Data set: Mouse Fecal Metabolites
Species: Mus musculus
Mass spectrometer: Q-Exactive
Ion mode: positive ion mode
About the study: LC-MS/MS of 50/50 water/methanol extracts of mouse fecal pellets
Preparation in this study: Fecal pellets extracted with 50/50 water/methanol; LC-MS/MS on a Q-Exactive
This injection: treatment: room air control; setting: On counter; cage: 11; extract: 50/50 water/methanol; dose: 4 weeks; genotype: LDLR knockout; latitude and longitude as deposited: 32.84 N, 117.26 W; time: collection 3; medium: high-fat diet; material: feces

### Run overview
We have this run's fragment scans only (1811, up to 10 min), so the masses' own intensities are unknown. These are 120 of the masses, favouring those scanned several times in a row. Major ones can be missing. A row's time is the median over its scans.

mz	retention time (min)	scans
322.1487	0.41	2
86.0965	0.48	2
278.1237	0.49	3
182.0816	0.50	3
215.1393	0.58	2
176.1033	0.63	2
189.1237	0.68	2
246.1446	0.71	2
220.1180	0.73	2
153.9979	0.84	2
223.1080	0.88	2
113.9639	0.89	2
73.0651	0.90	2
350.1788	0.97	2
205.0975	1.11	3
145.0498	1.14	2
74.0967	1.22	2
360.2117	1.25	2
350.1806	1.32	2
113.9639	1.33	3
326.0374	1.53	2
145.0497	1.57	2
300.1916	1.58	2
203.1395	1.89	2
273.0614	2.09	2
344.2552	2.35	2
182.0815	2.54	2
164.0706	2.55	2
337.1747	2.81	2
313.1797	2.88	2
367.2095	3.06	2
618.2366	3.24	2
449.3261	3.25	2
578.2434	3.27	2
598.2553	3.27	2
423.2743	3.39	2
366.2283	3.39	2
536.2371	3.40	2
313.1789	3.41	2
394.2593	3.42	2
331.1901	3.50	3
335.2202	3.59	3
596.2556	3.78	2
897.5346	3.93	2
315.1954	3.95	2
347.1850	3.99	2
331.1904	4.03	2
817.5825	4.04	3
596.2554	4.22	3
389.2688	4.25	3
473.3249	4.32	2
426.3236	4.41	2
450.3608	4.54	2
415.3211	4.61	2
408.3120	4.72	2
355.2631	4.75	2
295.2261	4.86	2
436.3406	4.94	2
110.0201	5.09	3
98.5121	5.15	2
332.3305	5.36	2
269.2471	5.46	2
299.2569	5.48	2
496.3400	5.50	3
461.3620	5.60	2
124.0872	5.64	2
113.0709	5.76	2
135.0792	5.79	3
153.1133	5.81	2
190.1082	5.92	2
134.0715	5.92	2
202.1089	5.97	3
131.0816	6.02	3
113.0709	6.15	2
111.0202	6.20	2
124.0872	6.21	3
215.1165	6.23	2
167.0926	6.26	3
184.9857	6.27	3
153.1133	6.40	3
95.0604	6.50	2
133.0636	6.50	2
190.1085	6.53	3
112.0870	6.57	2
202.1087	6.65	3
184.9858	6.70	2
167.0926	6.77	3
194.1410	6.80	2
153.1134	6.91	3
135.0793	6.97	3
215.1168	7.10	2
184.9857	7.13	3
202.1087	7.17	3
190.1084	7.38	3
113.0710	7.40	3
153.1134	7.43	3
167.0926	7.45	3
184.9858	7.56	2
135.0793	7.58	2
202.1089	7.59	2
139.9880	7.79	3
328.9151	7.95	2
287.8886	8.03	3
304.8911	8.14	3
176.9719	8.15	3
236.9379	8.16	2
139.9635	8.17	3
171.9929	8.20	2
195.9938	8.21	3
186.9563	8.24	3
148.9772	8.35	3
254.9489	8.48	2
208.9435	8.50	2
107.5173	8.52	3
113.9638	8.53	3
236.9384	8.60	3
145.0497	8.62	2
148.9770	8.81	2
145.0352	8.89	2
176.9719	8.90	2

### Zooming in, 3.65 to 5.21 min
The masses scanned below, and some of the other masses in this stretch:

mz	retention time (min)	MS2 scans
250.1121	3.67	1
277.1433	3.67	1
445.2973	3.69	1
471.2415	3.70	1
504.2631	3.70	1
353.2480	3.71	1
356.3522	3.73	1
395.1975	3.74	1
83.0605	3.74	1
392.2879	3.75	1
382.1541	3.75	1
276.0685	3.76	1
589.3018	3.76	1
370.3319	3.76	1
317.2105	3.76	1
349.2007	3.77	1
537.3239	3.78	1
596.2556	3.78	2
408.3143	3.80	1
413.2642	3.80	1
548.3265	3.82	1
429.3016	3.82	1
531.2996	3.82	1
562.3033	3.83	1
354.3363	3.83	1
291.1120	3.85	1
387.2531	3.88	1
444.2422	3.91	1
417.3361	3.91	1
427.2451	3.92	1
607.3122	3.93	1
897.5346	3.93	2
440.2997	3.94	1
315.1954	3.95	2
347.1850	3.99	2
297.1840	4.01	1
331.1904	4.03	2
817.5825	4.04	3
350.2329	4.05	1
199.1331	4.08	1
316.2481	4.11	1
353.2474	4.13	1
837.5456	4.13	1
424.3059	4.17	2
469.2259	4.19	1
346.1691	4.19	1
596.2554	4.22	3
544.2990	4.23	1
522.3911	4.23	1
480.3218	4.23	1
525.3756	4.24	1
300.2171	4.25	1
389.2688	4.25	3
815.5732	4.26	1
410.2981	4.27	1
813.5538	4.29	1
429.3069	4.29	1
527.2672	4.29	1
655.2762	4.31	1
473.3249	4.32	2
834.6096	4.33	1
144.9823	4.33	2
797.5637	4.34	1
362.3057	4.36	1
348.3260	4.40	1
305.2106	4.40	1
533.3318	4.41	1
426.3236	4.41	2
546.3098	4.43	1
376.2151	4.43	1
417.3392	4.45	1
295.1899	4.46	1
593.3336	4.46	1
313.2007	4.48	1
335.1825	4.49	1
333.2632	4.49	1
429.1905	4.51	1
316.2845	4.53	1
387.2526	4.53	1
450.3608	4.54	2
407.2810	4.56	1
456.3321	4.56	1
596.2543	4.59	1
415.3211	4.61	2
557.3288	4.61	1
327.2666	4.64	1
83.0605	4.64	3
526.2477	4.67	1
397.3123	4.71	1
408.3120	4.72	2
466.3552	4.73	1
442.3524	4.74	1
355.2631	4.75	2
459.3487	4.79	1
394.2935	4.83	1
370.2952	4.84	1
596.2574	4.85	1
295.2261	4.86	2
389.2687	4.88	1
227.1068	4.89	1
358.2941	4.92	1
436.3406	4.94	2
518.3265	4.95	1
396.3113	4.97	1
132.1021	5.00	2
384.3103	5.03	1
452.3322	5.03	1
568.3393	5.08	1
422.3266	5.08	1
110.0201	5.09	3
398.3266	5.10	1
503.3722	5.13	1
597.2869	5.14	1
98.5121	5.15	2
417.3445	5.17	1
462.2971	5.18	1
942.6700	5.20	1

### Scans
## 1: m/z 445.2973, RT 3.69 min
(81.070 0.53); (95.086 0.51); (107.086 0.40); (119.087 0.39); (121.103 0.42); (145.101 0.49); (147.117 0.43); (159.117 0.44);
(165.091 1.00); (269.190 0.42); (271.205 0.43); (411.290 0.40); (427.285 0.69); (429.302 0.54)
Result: Ion formula C27H41O5+; adduct and structure open. A better scan would help confirm this. Estimated probability 0.98.
Annotated peaks: 81.070: C6H9+; 95.086: C7H11+; 107.086: C8H11+; 145.101: C11H13+; 147.117: C11H15+; 159.117: C12H15+; 165.091: C10H13O2+; 269.190: C19H25O+; 271.205: C19H27O+; 427.285: C27H39O4+ (loss of H2O)
Possible structures for C27H44O7 [M+H-2H2O]+ (probability): 0.14 Ecdysterone, CC(C)(O)CCC(O)C(C)(O)C1CCC2(O)C3=CC(=O)C4CC(O)C(O)CC4(C)C3CCC12C; 0.86 not listed

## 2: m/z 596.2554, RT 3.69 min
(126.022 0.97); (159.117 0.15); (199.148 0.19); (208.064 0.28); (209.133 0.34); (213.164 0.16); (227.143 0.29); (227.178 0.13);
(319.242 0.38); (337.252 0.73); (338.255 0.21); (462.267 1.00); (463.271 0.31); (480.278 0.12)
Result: Tentatively 3-Sulfocholyltaurine, CC(CCC(=O)NCCS(=O)(=O)O)C1CCC2C3C(O)CC4CC(OS(=O)(=O)O)CCC4(C)C3CC(O)C12C or a related isomer (C26H45NO10S2, [M+H]+). Estimated probability 0.52. Likely class: Steroids and steroid derivatives.
Annotated peaks: 126.022: C2H8NO3S+; 159.117: C12H15+; 199.148: C15H19+; 208.064: C7H14NO4S+; 209.133: C16H17+; 213.164: C16H21+; 227.143: C16H19O+; 227.178: C17H23+; 319.242: C24H31+; 337.252: C24H33O+
Possible structures for C26H45NO10S2 [M+H]+ (probability): 0.40 3-Sulfocholyltaurine, CC(CCC(=O)NCCS(=O)(=O)O)C1CCC2C3C(O)CC4CC(OS(=O)(=O)O)CCC4(C)C3CC(O)C12C; 0.13 CC(CCC(=O)NCCS(=O)(=O)O)C1CCC2C3C(OS(=O)(=O)O)CC4CC(O)CCC4(C)C3CC(O)C12C; 0.06 CC(CCC(=O)NCCS(=O)(=O)O)C1CCC2C3C(OS(=O)(=O)O)C(O)C4CC(O)CCC4(C)C3CCC12C; 0.41 not listed

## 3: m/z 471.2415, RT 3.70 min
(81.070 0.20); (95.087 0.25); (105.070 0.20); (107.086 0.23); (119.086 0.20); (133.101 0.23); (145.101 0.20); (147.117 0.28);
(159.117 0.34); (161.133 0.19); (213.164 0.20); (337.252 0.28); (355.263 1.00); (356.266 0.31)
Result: Ion formula probably C24H39O7S+. Estimated probability 0.74. Likely class: Steroids and steroid derivatives.
Annotated peaks: 81.070: C6H9+; 95.087: C7H11+; 105.070: C8H9+; 107.086: C8H11+; 119.086: C9H11+; 133.101: C10H13+; 145.101: C11H13+; 147.117: C11H15+; 159.117: C12H15+; 161.133: C12H17+; 213.164: C16H21+

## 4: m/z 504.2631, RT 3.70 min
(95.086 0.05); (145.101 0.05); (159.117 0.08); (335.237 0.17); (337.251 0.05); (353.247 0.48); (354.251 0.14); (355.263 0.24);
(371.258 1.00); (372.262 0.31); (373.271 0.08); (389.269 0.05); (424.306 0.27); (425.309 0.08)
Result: Ion formula probably C24H42NO8S+.

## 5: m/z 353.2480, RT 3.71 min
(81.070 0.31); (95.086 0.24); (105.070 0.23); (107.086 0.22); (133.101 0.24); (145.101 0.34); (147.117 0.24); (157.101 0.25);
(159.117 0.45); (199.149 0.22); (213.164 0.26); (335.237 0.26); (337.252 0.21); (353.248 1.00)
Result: Ion formula probably C24H33O2+. A better scan would help confirm this. Estimated probability 0.81.
Annotated peaks: 81.070: C6H9+; 95.086: C7H11+; 105.070: C8H9+; 107.086: C8H11+; 133.101: C10H13+; 145.101: C11H13+; 147.117: C11H15+; 157.101: C12H13+; 159.117: C12H15+; 199.149: C15H19+; 213.164: C16H21+; 335.237: C24H31O+ (loss of H2O); 353.248: C24H33O2+ (precursor)

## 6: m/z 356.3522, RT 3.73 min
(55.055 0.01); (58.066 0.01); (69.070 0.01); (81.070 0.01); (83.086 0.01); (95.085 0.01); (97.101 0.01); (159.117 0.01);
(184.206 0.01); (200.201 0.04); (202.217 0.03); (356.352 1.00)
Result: Ion formula probably C22H46NO2+. Estimated probability 0.71.
Annotated peaks: 55.055: C4H7+; 58.066: C3H8N+; 69.070: C5H9+; 81.070: C6H9+; 83.086: C6H11+; 95.085: C7H11+; 97.101: C7H13+; 184.206: C12H26N+; 200.201: C12H26NO+; 202.217: C12H28NO+; 356.352: C22H46NO2+ (precursor)

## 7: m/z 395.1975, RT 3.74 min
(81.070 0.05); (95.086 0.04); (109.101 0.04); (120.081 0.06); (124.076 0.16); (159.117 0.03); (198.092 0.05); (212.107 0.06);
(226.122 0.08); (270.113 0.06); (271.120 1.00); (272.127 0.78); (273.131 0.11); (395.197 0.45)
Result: Ion formula probably C23H27N2O4+. Estimated probability 0.81.
Annotated peaks: 81.070: C6H9+; 109.101: C8H13+; 120.081: C8H10N+; 124.076: C7H10NO+; 198.092: C13H12NO+; 212.107: C14H14NO+; 226.122: C15H16NO+; 270.113: C16H16NO3+; 272.127: C16H18NO3+; 395.197: C23H27N2O4+ (precursor)

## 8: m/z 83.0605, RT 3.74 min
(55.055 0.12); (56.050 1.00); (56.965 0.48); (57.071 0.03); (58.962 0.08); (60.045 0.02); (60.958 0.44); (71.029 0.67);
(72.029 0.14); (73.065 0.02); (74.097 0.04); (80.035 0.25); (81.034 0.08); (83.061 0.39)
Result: Ion formula C4H7N2+; adduct and structure open. A better scan would help confirm this. Some main peaks are unassigned, so the spectrum may be mixed.

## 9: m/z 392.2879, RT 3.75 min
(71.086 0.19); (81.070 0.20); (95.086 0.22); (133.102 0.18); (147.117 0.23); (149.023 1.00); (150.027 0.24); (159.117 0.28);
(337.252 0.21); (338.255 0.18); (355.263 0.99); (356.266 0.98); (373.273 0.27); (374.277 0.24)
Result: Ion formula C24H39O4+; adduct and structure open. What was isolated is the M+1 isotope of that ion. Estimated probability 0.97.

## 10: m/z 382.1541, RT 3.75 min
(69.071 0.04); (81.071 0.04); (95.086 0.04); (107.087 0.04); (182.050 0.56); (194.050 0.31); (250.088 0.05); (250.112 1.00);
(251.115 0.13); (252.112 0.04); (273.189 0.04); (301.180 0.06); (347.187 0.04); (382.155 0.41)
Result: [M+H]+ of C16H23N5O4S, probably CSc1nc(NCC=C(C)C)c2ncn(C3OC(CO)C(O)C3O)c2n1. Estimated probability 0.73. Likely class: Purine nucleosides.
Annotated peaks: 95.086: C7H11+; 182.050: C6H8N5S+; 250.112: C11H16N5S+; 382.155: C16H24N5O4S+ (precursor)
Possible structures for C16H23N5O4S [M+H]+ (probability): 0.73 CSc1nc(NCC=C(C)C)c2ncn(C3OC(CO)C(O)C3O)c2n1; 0.27 not listed

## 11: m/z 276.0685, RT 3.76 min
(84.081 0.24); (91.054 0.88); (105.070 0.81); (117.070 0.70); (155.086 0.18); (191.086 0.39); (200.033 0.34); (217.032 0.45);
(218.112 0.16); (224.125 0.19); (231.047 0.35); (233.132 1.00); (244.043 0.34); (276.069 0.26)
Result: Ion formula probably C14H14NO3S+. A better scan would help confirm this. Estimated probability 0.89.
Annotated peaks: 91.054: C7H7+; 105.070: C8H9+; 117.070: C9H9+; 155.086: C12H11+; 217.032: C12H9O2S+ (loss of C2H5NO); 231.047: C13H11O2S+ (loss of CH3NO); 244.043: C13H10NO2S+ (loss of CH4O); 276.069: C14H14NO3S+ (precursor)

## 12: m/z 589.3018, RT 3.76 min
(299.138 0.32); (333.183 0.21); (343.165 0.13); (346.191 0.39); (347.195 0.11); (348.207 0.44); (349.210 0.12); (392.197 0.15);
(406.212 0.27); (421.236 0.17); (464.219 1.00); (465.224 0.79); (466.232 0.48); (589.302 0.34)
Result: Ion C33H41N4O6+, likely [M+H]+ of C33H40N4O6; structure open. Estimated probability 0.86. Likely class: Tetrapyrroles and derivatives.
Annotated peaks: 299.138: C17H19N2O3+; 343.165: C19H23N2O4+; 346.191: C22H24N3O+; 348.207: C22H26N3O+; 392.197: C23H26N3O3+; 406.212: C24H28N3O3+; 465.224: C28H33O6+; 466.232: C26H32N3O5+; 589.302: C33H41N4O6+ (precursor)
Possible structures for C33H40N4O6 [M+H]+ (probability): 0.13 CC=C1C(=CC2=NC(=Cc3[nH]c(CC4NC(=O)C(CC)=C4C)c(C)c3CCC(=O)O)C(CCC(=O)O)=C2C)NC(=O)C1C (in silico); 0.87 not listed

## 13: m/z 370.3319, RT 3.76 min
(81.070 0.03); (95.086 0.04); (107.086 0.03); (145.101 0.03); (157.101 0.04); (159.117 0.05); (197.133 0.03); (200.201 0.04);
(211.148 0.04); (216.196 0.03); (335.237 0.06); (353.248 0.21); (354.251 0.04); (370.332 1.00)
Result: Small ions: 159.117 C12H15+, 157.101 C12H13+, 145.101 C11H13+, 107.086 C8H11+, 95.086 C7H11+, 81.070 C6H9+.

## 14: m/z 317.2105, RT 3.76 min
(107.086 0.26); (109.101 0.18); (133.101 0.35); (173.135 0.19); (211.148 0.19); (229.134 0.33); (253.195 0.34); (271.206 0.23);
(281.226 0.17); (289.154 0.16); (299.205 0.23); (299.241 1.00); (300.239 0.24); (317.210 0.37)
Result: Ion formula C20H29O3+; adduct and structure open.

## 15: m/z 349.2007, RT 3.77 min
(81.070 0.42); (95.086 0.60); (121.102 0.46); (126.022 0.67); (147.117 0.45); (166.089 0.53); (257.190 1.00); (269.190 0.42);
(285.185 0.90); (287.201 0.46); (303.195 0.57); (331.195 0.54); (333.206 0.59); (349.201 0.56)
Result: Ion C20H29O5+, likely [M+H]+ of C20H28O5; structure open.

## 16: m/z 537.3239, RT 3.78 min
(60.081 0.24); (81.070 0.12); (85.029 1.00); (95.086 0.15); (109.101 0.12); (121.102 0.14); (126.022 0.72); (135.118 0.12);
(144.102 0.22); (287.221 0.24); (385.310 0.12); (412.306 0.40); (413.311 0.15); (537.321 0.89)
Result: Ion C25H49N2O8S+, likely [M+H]+ of C25H48N2O8S; structure open. A better scan would help confirm this. Estimated probability 0.80.
Annotated peaks: 60.081: C3H10N+; 81.070: C6H9+; 85.029: C4H5O2+; 95.086: C7H11+; 109.101: C8H13+; 121.102: C9H13+; 126.022: C2H8NO3S+; 135.118: C10H15+; 144.102: C7H14NO2+; 287.221: C16H31O4+; 412.306: C23H42NO5+; 537.321: C25H49N2O8S+ (precursor)
Possible structures for C25H48N2O8S [M+H]+ (probability): 0.15 C[N+](C)(C)CC(CC(=O)[O-])OC(=O)CCCCCCCCCCCCCCC(=O)NCCS(=O)(=O)O (in silico); 0.85 not listed

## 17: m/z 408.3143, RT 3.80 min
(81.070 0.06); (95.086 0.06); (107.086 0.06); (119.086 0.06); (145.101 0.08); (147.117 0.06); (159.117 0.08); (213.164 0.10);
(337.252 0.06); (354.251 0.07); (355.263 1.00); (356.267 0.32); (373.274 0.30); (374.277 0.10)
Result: Ion formula C24H42NO4+; adduct and structure open. Estimated probability 0.91. Likely class: Steroids and steroid derivatives. A better scan would help confirm this.
Annotated peaks: 81.070: C6H9+; 95.086: C7H11+; 107.086: C8H11+; 119.086: C9H11+; 145.101: C11H13+; 147.117: C11H15+; 159.117: C12H15+; 213.164: C16H21+; 337.252: C24H33O+; 355.263: C24H35O2+ (loss of 2 H2O + NH3); 373.274: C24H37O3+ (loss of H2O + NH3)
Possible structures for C24H38O4 [M+NH4]+ (probability): 0.28 Apocholic acid, CC(CCC(=O)O)C1CCC2=C3CCC4CC(O)CCC4(C)C3CC(O)C21C; 0.09 7alpha-hydroxy-3-oxo-5beta-cholan-24-oate, CC(CCC(=O)O)C1CCC2C3C(O)CC4CC(=O)CCC4(C)C3CCC12C; 0.63 not listed

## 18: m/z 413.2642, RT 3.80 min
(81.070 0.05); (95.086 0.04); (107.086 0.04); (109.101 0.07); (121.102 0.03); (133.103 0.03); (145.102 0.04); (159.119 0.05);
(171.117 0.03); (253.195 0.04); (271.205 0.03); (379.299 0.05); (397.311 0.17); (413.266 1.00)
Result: Ion C24H38NaO4+, likely [M+Na]+ of C24H38O4; structure open. Estimated probability 0.84.
Annotated peaks: 81.070: C6H9+; 95.086: C7H11+; 107.086: C8H11+; 109.101: C8H13+; 121.102: C9H13+; 145.102: C11H13+; 171.117: C13H15+; 253.195: C19H25+; 413.266: C24H38NaO4+ (precursor)
Possible structures for C24H38O4 [M+Na]+ (probability): 0.18 Apocholic acid, CC(CCC(=O)O)C1CCC2=C3CCC4CC(O)CCC4(C)C3CC(O)C21C; 0.10 CC(CCC(=O)O)C1CCC2C3CC(=O)C4CC(O)CCC4(C)C3CCC12C; 0.08 3a,7k-chenodeoxy-cholic-acid, CC(CCC(=O)O)C1CCC2C3C(=O)CC4CC(O)CCC4(C)C3CCC12C; 0.03 3beta-Hydroxy-11-oxo-5beta-cholan-24-oic Acid, CC(CCC(=O)O)C1CCC2C3CCC4CC(O)CCC4(C)C3C(=O)CC12C; 0.61 not listed

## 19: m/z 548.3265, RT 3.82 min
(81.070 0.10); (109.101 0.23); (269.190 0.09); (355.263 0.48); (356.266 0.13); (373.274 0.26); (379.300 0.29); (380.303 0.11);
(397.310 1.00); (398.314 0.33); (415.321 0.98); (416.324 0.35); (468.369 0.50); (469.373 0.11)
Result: Ion formula probably C27H50NO8S+. Estimated probability 0.64.
Annotated peaks: 81.070: C6H9+; 109.101: C8H13+; 269.190: C19H25O+; 355.263: C24H35O2+; 373.274: C24H37O3+; 415.321: C24H47O3S+; 468.369: C27H50NO5+ (loss of SO3)

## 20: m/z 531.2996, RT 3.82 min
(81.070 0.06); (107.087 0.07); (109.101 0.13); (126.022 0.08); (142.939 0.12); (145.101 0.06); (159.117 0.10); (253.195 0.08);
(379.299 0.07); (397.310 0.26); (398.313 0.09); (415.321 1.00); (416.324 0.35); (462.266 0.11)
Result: Ion C27H47O8S+, likely [M+H]+ of C27H46O8S; structure open. Estimated probability 0.88. Likely class: Steroids and steroid derivatives.
Annotated peaks: 81.070: C6H9+; 107.087: C8H11+; 109.101: C8H13+; 145.101: C11H13+; 159.117: C12H15+; 253.195: C19H25+; 415.321: C24H47O3S+

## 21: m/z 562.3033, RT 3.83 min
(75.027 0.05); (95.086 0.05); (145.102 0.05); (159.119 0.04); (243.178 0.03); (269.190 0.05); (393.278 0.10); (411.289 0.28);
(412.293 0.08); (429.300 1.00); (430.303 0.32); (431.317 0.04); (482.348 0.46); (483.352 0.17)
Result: Ion formula probably C27H48NO9S+. Estimated probability 0.81.
Annotated peaks: 75.027: C3H7S+; 95.086: C7H11+; 145.102: C11H13+; 269.190: C19H25O+; 429.300: C24H45O4S+; 482.348: C27H48NO6+ (loss of SO3)

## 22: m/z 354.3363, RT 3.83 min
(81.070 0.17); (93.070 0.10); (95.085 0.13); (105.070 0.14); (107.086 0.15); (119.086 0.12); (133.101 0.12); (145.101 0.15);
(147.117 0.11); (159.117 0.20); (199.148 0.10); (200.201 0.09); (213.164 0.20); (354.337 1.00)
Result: Small ions: 147.117 C11H15+, 145.101 C11H13+, 133.101 C10H13+, 119.086 C9H11+, 107.086 C8H11+, 105.070 C8H9+, 95.085 C7H11+, 93.070 C7H9+, 81.070 C6H9+.

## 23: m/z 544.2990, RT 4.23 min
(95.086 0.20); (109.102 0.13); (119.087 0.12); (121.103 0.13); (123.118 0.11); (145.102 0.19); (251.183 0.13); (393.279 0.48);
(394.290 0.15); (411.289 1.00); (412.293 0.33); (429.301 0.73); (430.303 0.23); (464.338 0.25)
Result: Small ions: 145.102 C11H13+, 109.102 C8H13+, 95.086 C7H11+.

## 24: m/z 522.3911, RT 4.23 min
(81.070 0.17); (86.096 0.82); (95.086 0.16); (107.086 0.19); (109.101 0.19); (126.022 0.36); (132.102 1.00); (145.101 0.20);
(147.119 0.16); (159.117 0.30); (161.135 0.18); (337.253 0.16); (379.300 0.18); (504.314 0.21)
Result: Small ions: 159.117 C12H15+, 145.101 C11H13+, 109.101 C8H13+, 107.086 C8H11+, 95.086 C7H11+, 86.096 C5H12N+, 81.070 C6H9+.

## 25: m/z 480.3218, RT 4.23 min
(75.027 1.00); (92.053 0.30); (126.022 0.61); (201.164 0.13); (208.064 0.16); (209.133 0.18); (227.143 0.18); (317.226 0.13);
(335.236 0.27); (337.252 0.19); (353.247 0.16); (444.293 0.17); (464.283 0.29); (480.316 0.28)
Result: No confident match or formula.

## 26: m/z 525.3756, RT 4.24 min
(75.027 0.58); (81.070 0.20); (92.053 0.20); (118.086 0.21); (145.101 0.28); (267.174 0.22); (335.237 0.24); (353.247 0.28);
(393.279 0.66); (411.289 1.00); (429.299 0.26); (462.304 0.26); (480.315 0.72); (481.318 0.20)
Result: Small ions: 145.101 C11H13+, 118.086 C5H12NO2+, 81.070 C6H9+.

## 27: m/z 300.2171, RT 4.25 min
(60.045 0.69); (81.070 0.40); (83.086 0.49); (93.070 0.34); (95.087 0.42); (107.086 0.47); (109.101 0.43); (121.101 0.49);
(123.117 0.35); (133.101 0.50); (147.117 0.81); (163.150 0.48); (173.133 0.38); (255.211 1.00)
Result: Ion formula probably C16H30NO4+. Estimated probability 0.59.
Annotated peaks: 60.045: C2H6NO+; 81.070: C6H9+; 83.086: C6H11+; 93.070: C7H9+; 95.087: C7H11+; 107.086: C8H11+; 109.101: C8H13+; 121.101: C9H13+; 123.117: C9H15+; 133.101: C10H13+; 147.117: C11H15+; 173.133: C13H17+

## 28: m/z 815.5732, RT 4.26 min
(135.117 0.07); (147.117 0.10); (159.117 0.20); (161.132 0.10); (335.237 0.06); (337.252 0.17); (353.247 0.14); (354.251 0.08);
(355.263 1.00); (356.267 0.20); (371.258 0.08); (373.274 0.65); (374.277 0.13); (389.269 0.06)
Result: Small ions: 161.132 C12H17+, 159.117 C12H15+, 147.117 C11H15+, 135.117 C10H15+.

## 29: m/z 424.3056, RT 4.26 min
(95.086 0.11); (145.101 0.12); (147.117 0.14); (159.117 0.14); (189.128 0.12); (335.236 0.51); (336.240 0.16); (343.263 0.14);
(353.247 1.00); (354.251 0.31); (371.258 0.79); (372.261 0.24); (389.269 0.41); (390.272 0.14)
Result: [M+NH4]+ of C24H38O5; probably CC(CCC(=O)O)C1CCC2C3C(=O)C(O)C4CC(O)CCC4(C)C3CCC12C or a near isomer. Estimated probability 0.74.
Annotated peaks: 95.086: C7H11+; 145.101: C11H13+; 147.117: C11H15+; 159.117: C12H15+; 189.128: C13H17O+; 335.236: C24H31O+; 343.263: C23H35O2+; 353.247: C24H33O2+; 371.258: C24H35O3+ (loss of 2 H2O + NH3); 389.269: C24H37O4+ (loss of H2O + NH3)
Possible structures for C24H38O5 [M+NH4]+ (probability): 0.14 CC(CCC(=O)O)C1CCC2C3C(=O)C(O)C4CC(O)CCC4(C)C3CCC12C; 0.86 not listed

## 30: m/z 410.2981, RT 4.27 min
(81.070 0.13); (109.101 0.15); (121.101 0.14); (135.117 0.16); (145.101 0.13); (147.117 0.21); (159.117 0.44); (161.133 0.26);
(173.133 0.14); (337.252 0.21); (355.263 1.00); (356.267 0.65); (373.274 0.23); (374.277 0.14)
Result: [M+H]+ of C24H40O5; probably Muricholic acid, CC(CCC(=O)O)C1CCC2C3C(O)C(O)C4CC(O)CCC4(C)C3CCC12C or a near isomer. Estimated probability 0.86. Likely class: Steroids and steroid derivatives. What was isolated is the M+1 isotope of that ion.

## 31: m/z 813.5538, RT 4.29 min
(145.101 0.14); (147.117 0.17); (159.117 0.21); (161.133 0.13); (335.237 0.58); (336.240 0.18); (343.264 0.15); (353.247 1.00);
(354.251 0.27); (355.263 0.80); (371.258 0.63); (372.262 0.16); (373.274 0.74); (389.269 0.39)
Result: Ion formula probably C48H77O10+. A better scan would help confirm this. Estimated probability 0.89.
Annotated peaks: 145.101: C11H13+; 147.117: C11H15+; 159.117: C12H15+; 161.133: C12H17+; 335.237: C24H31O+; 343.264: C23H35O2+; 353.247: C24H33O2+; 355.263: C24H35O2+; 371.258: C24H35O3+; 373.274: C24H37O3+; 389.269: C24H37O4+

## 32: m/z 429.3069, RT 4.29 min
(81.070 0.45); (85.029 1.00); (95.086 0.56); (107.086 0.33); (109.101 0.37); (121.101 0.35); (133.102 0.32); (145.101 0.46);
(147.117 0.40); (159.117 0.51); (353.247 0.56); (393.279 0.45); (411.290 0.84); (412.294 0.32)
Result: Small ions: 159.117 C12H15+, 147.117 C11H15+, 145.101 C11H13+, 133.102 C10H13+, 121.101 C9H13+, 109.101 C8H13+, 107.086 C8H11+, 95.086 C7H11+, 85.029 C4H5O2+, 81.070 C6H9+.

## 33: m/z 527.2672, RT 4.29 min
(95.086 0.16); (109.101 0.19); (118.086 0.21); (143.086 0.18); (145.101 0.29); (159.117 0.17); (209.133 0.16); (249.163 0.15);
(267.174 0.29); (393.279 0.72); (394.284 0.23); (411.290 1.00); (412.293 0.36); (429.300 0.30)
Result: Ion formula probably C27H43O8S+. Estimated probability 0.57.
Annotated peaks: 95.086: C7H11+; 109.101: C8H13+; 143.086: C11H11+; 145.101: C11H13+; 159.117: C12H15+; 209.133: C16H17+; 249.163: C19H21+; 267.174: C19H23O+; 411.290: C24H43O3S+; 429.300: C27H41O4+ (loss of H2O4S)

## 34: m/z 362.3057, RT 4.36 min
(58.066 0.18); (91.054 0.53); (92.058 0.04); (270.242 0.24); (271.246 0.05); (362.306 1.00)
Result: [M]+ of C23H40NO2; probably C[N+](C)(CCCCCCCCCCCCCC(=O)O)Cc1ccccc1 or a near isomer. Estimated probability 0.77. Likely class: Benzene and substituted derivatives.
Annotated peaks: 58.066: C3H8N+; 91.054: C7H7+; 270.242: C16H32NO2+ (loss of C7H8); 362.306: C23H40NO2+ (precursor)

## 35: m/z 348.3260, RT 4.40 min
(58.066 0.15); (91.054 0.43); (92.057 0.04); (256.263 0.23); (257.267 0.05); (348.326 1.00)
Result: Ion C23H42NO+, likely [M]+ of C23H42NO; structure open. Estimated probability 0.87. Likely class: Benzene and substituted derivatives.
Annotated peaks: 58.066: C3H8N+; 91.054: C7H7+; 256.263: C16H34NO+ (loss of C7H8); 348.326: C23H42NO+ (precursor)
Possible structures for C23H42NO [M]+ (probability): 0.16 CCCCCCCCCCCCC(O)C[N+](C)(C)Cc1ccccc1 (in silico); 0.84 not listed

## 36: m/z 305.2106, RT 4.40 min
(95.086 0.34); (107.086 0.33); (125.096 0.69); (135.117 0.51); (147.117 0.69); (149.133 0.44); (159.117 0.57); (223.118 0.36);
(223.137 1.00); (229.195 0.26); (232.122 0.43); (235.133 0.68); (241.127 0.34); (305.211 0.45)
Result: Ion formula C19H29O3+; adduct and structure open. Estimated probability 1.00.
Annotated peaks: 95.086: C7H11+; 107.086: C8H11+; 125.096: C8H13O+; 135.117: C10H15+; 147.117: C11H15+; 149.133: C11H17+; 159.117: C12H15+; 229.195: C17H25+ (loss of C2H4O3); 235.133: C14H19O3+ (loss of C5H10); 305.211: C19H29O3+ (precursor)

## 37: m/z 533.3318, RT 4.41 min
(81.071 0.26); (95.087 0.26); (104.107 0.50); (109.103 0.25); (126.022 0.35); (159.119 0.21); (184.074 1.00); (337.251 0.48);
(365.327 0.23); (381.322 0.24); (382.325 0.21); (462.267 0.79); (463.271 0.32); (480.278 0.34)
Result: Small ions: 109.103 C8H13+, 104.107 C5H14NO+, 95.087 C7H11+, 81.071 C6H9+. Commonly read as 104.107 (choline), though other structures fit.

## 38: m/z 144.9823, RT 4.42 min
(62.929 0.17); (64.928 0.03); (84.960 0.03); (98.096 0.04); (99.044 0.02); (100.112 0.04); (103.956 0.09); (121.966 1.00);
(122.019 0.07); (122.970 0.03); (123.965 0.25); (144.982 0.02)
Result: Likely inorganic or metal-containing ion. Estimated probability 0.80.

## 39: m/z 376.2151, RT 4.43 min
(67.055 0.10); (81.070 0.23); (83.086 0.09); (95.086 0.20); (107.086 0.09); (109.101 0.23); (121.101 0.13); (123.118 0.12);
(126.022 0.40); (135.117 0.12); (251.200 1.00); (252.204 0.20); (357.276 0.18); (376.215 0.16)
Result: A weak lead: FA 16:2;O amide of taurine, C18H33NO5S, [M+H]+. Estimated probability 0.62.
Annotated peaks: 67.055: C5H7+; 81.070: C6H9+; 83.086: C6H11+; 95.086: C7H11+; 107.086: C8H11+; 109.101: C8H13+; 121.101: C9H13+; 126.022: C2H8NO3S+; 135.117: C10H15+; 251.200: C16H27O2+; 376.215: C18H34NO5S+ (precursor)

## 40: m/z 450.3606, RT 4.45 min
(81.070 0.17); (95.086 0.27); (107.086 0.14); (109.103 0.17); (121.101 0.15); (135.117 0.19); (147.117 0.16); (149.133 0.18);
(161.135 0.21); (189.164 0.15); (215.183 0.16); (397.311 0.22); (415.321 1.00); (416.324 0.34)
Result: Ion C27H48NO4+, likely [M+NH4]+ of C27H44O4; structure open. Estimated probability 0.80. Likely class: Steroids and steroid derivatives.
Annotated peaks: 81.070: C6H9+; 95.086: C7H11+; 107.086: C8H11+; 109.103: C8H13+; 121.101: C9H13+; 135.117: C10H15+; 147.117: C11H15+; 149.133: C11H17+; 189.164: C14H21+; 397.311: C27H41O2+ (loss of 2 H2O + NH3); 415.321: C27H43O3+ (loss of H2O + NH3)

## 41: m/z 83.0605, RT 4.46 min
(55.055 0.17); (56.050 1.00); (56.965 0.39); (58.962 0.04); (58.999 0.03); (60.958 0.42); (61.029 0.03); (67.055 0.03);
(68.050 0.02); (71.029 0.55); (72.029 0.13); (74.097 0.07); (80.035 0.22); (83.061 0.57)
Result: Ion formula C4H7N2+; adduct and structure open. A better scan would help confirm this.

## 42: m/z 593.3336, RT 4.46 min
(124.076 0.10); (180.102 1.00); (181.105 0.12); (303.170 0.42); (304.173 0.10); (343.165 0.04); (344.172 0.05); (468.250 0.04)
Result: Tentatively Urobilinogen, CCC1=C(C)C(Cc2[nH]c(Cc3[nH]c(CC4NC(=O)C(C)=C4CC)c(C)c3CCC(=O)O)c(CCC(=O)O)c2C)NC1=O (C33H44N4O6, [M+H]+). Estimated probability 0.65. Likely class: Tetrapyrroles and derivatives.
Annotated peaks: 124.076: C7H10NO+; 180.102: C10H14NO2+; 303.170: C17H23N2O3+; 343.165: C19H23N2O4+
Possible structures for C33H44N4O6 [M+H]+ (probability): 0.65 Urobilinogen, CCC1=C(C)C(Cc2[nH]c(Cc3[nH]c(CC4NC(=O)C(C)=C4CC)c(C)c3CCC(=O)O)c(CCC(=O)O)c2C)NC1=O; 0.06 CCC1=C(C)C(Cc2[nH]c(Cc3[nH]c(CC4NC(=O)C(CC)=C4C)c(C)c3CCC(=O)O)c(CCC(=O)O)c2C)NC1=O; 0.29 not listed

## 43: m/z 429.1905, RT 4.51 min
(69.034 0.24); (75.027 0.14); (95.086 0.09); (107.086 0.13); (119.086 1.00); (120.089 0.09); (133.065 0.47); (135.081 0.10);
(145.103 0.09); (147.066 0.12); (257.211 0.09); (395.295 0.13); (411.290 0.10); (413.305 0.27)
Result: Ion formula probably C24H29O7+. Estimated probability 0.53.
Annotated peaks: 69.034: C4H5O+; 95.086: C7H11+; 107.086: C8H11+; 119.086: C9H11+; 133.065: C9H9O+; 135.081: C9H11O+; 147.066: C6H11O4+

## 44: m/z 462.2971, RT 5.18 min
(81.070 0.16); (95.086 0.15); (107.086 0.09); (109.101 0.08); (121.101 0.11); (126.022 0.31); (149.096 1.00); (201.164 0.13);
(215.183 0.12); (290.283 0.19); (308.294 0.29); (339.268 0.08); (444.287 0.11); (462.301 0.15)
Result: Ion formula probably C23H45NO6P+. This ion alone may not settle the call. Estimated probability 0.79.
Annotated peaks: 81.070: C6H9+; 95.086: C7H11+; 107.086: C8H11+; 109.101: C8H13+; 121.101: C9H13+; 149.096: C10H13O+; 201.164: C15H21+; 290.283: C20H36N+; 308.294: C20H38NO+; 444.287: C23H43NO5P+ (loss of H2O); 462.301: C23H45NO6P+ (precursor)

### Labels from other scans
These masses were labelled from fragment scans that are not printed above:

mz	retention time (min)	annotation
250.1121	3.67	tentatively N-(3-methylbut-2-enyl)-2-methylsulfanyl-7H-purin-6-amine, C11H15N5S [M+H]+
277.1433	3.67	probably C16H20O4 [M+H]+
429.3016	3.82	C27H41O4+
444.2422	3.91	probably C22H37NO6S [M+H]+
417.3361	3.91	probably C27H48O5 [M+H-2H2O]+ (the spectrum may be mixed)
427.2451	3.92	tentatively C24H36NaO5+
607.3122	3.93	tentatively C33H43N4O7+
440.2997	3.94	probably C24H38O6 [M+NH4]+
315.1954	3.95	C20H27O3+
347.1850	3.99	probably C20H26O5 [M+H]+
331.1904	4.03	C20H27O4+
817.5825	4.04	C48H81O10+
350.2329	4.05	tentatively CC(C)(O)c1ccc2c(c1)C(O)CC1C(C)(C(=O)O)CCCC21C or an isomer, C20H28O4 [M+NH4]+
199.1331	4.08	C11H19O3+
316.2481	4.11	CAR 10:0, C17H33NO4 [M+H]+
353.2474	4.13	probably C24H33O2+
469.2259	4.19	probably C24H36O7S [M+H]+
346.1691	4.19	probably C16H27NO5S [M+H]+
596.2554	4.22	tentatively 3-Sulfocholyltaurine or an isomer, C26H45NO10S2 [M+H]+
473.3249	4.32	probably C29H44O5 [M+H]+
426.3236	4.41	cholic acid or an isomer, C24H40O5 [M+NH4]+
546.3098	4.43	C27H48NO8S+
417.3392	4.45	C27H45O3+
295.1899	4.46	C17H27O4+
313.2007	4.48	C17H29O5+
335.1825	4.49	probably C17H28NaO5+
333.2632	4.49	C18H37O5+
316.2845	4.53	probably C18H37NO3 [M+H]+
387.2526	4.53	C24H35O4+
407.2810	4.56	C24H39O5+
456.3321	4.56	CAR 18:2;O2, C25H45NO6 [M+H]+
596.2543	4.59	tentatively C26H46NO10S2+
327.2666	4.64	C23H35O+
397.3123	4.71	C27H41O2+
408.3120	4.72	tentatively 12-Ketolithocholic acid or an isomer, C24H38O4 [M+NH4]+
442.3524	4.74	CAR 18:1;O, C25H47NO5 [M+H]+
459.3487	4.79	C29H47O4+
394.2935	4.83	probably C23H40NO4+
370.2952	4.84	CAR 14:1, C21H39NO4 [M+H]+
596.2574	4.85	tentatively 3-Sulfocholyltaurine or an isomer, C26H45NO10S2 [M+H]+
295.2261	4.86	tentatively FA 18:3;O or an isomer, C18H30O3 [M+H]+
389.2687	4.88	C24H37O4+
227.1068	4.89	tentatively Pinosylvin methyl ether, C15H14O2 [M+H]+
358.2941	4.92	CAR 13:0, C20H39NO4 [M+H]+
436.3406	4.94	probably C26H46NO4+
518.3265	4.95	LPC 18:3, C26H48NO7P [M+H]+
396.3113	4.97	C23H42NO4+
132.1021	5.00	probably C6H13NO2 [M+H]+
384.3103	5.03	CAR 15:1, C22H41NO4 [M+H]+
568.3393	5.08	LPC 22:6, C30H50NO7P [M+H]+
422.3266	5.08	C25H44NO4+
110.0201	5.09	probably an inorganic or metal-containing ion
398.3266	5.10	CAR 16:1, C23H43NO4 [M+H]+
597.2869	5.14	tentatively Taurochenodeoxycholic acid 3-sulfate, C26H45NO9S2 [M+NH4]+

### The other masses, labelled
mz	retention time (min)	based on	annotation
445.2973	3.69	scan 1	probably C27H41O5+
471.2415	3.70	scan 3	tentatively C24H39O7S+
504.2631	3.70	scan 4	tentatively C24H42NO8S+
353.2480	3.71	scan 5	tentatively C24H33O2+
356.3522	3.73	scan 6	tentatively C22H46NO2+
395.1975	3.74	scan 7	tentatively C23H27N2O4+
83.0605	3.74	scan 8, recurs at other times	probably C4H7N2+ (the spectrum may be mixed) (perhaps background, or a peak's tail)
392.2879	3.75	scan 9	perhaps an isotope peak of C24H39O4+
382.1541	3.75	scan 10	likely CSc1nc(NCC=C(C)C)c2ncn(C3OC(CO)C(O)C3O)c2n1, C16H23N5O4S [M+H]+
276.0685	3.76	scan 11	tentatively C14H14NO3S+
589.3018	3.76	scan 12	probably C33H40N4O6 [M+H]+
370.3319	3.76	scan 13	unknown
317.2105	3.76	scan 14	probably C20H29O3+
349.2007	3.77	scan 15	probably C20H28O5 [M+H]+
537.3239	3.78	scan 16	probably C25H48N2O8S [M+H]+
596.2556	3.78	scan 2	tentatively 3-Sulfocholyltaurine or an isomer, C26H45NO10S2 [M+H]+
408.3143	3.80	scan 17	probably C24H42NO4+
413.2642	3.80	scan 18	probably C24H38O4 [M+Na]+
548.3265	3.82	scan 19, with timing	probably [M+NH4]+ of the molecule that gives 531.2996 (C27H46O8S)
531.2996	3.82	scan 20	probably C27H46O8S [M+H]+
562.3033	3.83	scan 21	tentatively C27H48NO9S+
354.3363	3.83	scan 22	unknown
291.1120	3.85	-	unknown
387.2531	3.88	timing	probably [M+H-2H2O]+ of the molecule that gives 440.2997 (C24H38O6)
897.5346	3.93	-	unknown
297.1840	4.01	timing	probably [M+H-2H2O]+ of the molecule that gives 350.2329 (C20H28O4)
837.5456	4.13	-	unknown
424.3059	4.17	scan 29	likely CC(CCC(=O)O)C1CCC2C3C(=O)C(O)C4CC(O)CCC4(C)C3CCC12C or an isomer, C24H38O5 [M+NH4]+
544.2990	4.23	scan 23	unknown
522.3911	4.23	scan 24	unknown
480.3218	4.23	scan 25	unknown
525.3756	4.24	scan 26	unknown
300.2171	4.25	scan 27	tentatively C16H30NO4+
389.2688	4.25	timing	probably [M+H-H2O]+ of the molecule that gives 424.3059 (C24H38O5)
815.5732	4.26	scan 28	unknown
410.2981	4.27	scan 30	perhaps an isotope peak of C24H41O5+
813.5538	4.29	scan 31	tentatively C48H77O10+
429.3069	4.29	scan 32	unknown
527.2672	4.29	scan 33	tentatively C27H43O8S+
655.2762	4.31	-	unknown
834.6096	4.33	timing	probably [2M+NH4]+ of the molecule that gives 426.3236 (cholic acid or an isomer)
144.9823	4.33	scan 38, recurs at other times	probably an inorganic or metal-containing ion (perhaps background, or a peak's tail)
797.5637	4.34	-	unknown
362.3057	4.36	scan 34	likely C[N+](C)(CCCCCCCCCCCCCC(=O)O)Cc1ccccc1 or an isomer, C23H40NO2 [M]+
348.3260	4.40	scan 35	probably C23H42NO [M]+
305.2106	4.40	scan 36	C19H29O3+
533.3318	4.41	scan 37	unknown
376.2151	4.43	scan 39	tentatively FA 16:2;O amide of taurine, C18H33NO5S [M+H]+
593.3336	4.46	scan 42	tentatively Urobilinogen, C33H44N4O6 [M+H]+
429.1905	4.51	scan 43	tentatively C24H29O7+
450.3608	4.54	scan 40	probably C27H44O4 [M+NH4]+
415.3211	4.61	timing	probably [M+H-H2O]+ of the molecule that gives 450.3608 (C27H44O4)
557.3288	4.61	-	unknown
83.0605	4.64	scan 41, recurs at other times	probably C4H7N2+ (perhaps background, or a peak's tail)
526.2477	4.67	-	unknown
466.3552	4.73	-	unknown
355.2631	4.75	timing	probably [M+H-2H2O]+ of the molecule that gives 408.3120 (tentatively 12-Ketolithocholic acid or an isomer)
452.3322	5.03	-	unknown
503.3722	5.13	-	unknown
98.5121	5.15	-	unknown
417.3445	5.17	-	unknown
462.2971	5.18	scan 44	tentatively C23H45NO6P+
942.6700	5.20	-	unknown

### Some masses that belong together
- At 3.82 min, 2 masses probably come from one molecule, C27H46O8S: 531.2996 [M+H]+ and 548.3265 [M+NH4]+.
- At 3.94 min, 2 masses probably come from one molecule, C24H38O6: 440.2997 [M+NH4]+ and 387.2531 [M+H-2H2O]+.
- At 4.05 min, 2 masses probably come from one molecule, tentatively CC(C)(O)c1ccc2c(c1)C(O)CC1C(C)(C(=O)O)CCCC21C or an isomer (C20H28O4): 350.2329 [M+NH4]+ and 297.1840 [M+H-2H2O]+.
- At 4.17 min, 2 masses probably come from one molecule, likely CC(CCC(=O)O)C1CCC2C3C(=O)C(O)C4CC(O)CCC4(C)C3CCC12C or an isomer (C24H38O5): 424.3059 [M+NH4]+ and 389.2688 [M+H-H2O]+.
- At 4.41 min, 2 masses probably come from one molecule, cholic acid or an isomer (C24H40O5): 426.3236 [M+NH4]+ and 834.6096 [2M+NH4]+.
- At 4.54 min, 2 masses probably come from one molecule, C27H44O4: 450.3608 [M+NH4]+ and 415.3211 [M+H-H2O]+.
- At 4.72 min, 2 masses probably come from one molecule, tentatively 12-Ketolithocholic acid or an isomer (C24H38O4): 408.3120 [M+NH4]+ and 355.2631 [M+H-2H2O]+.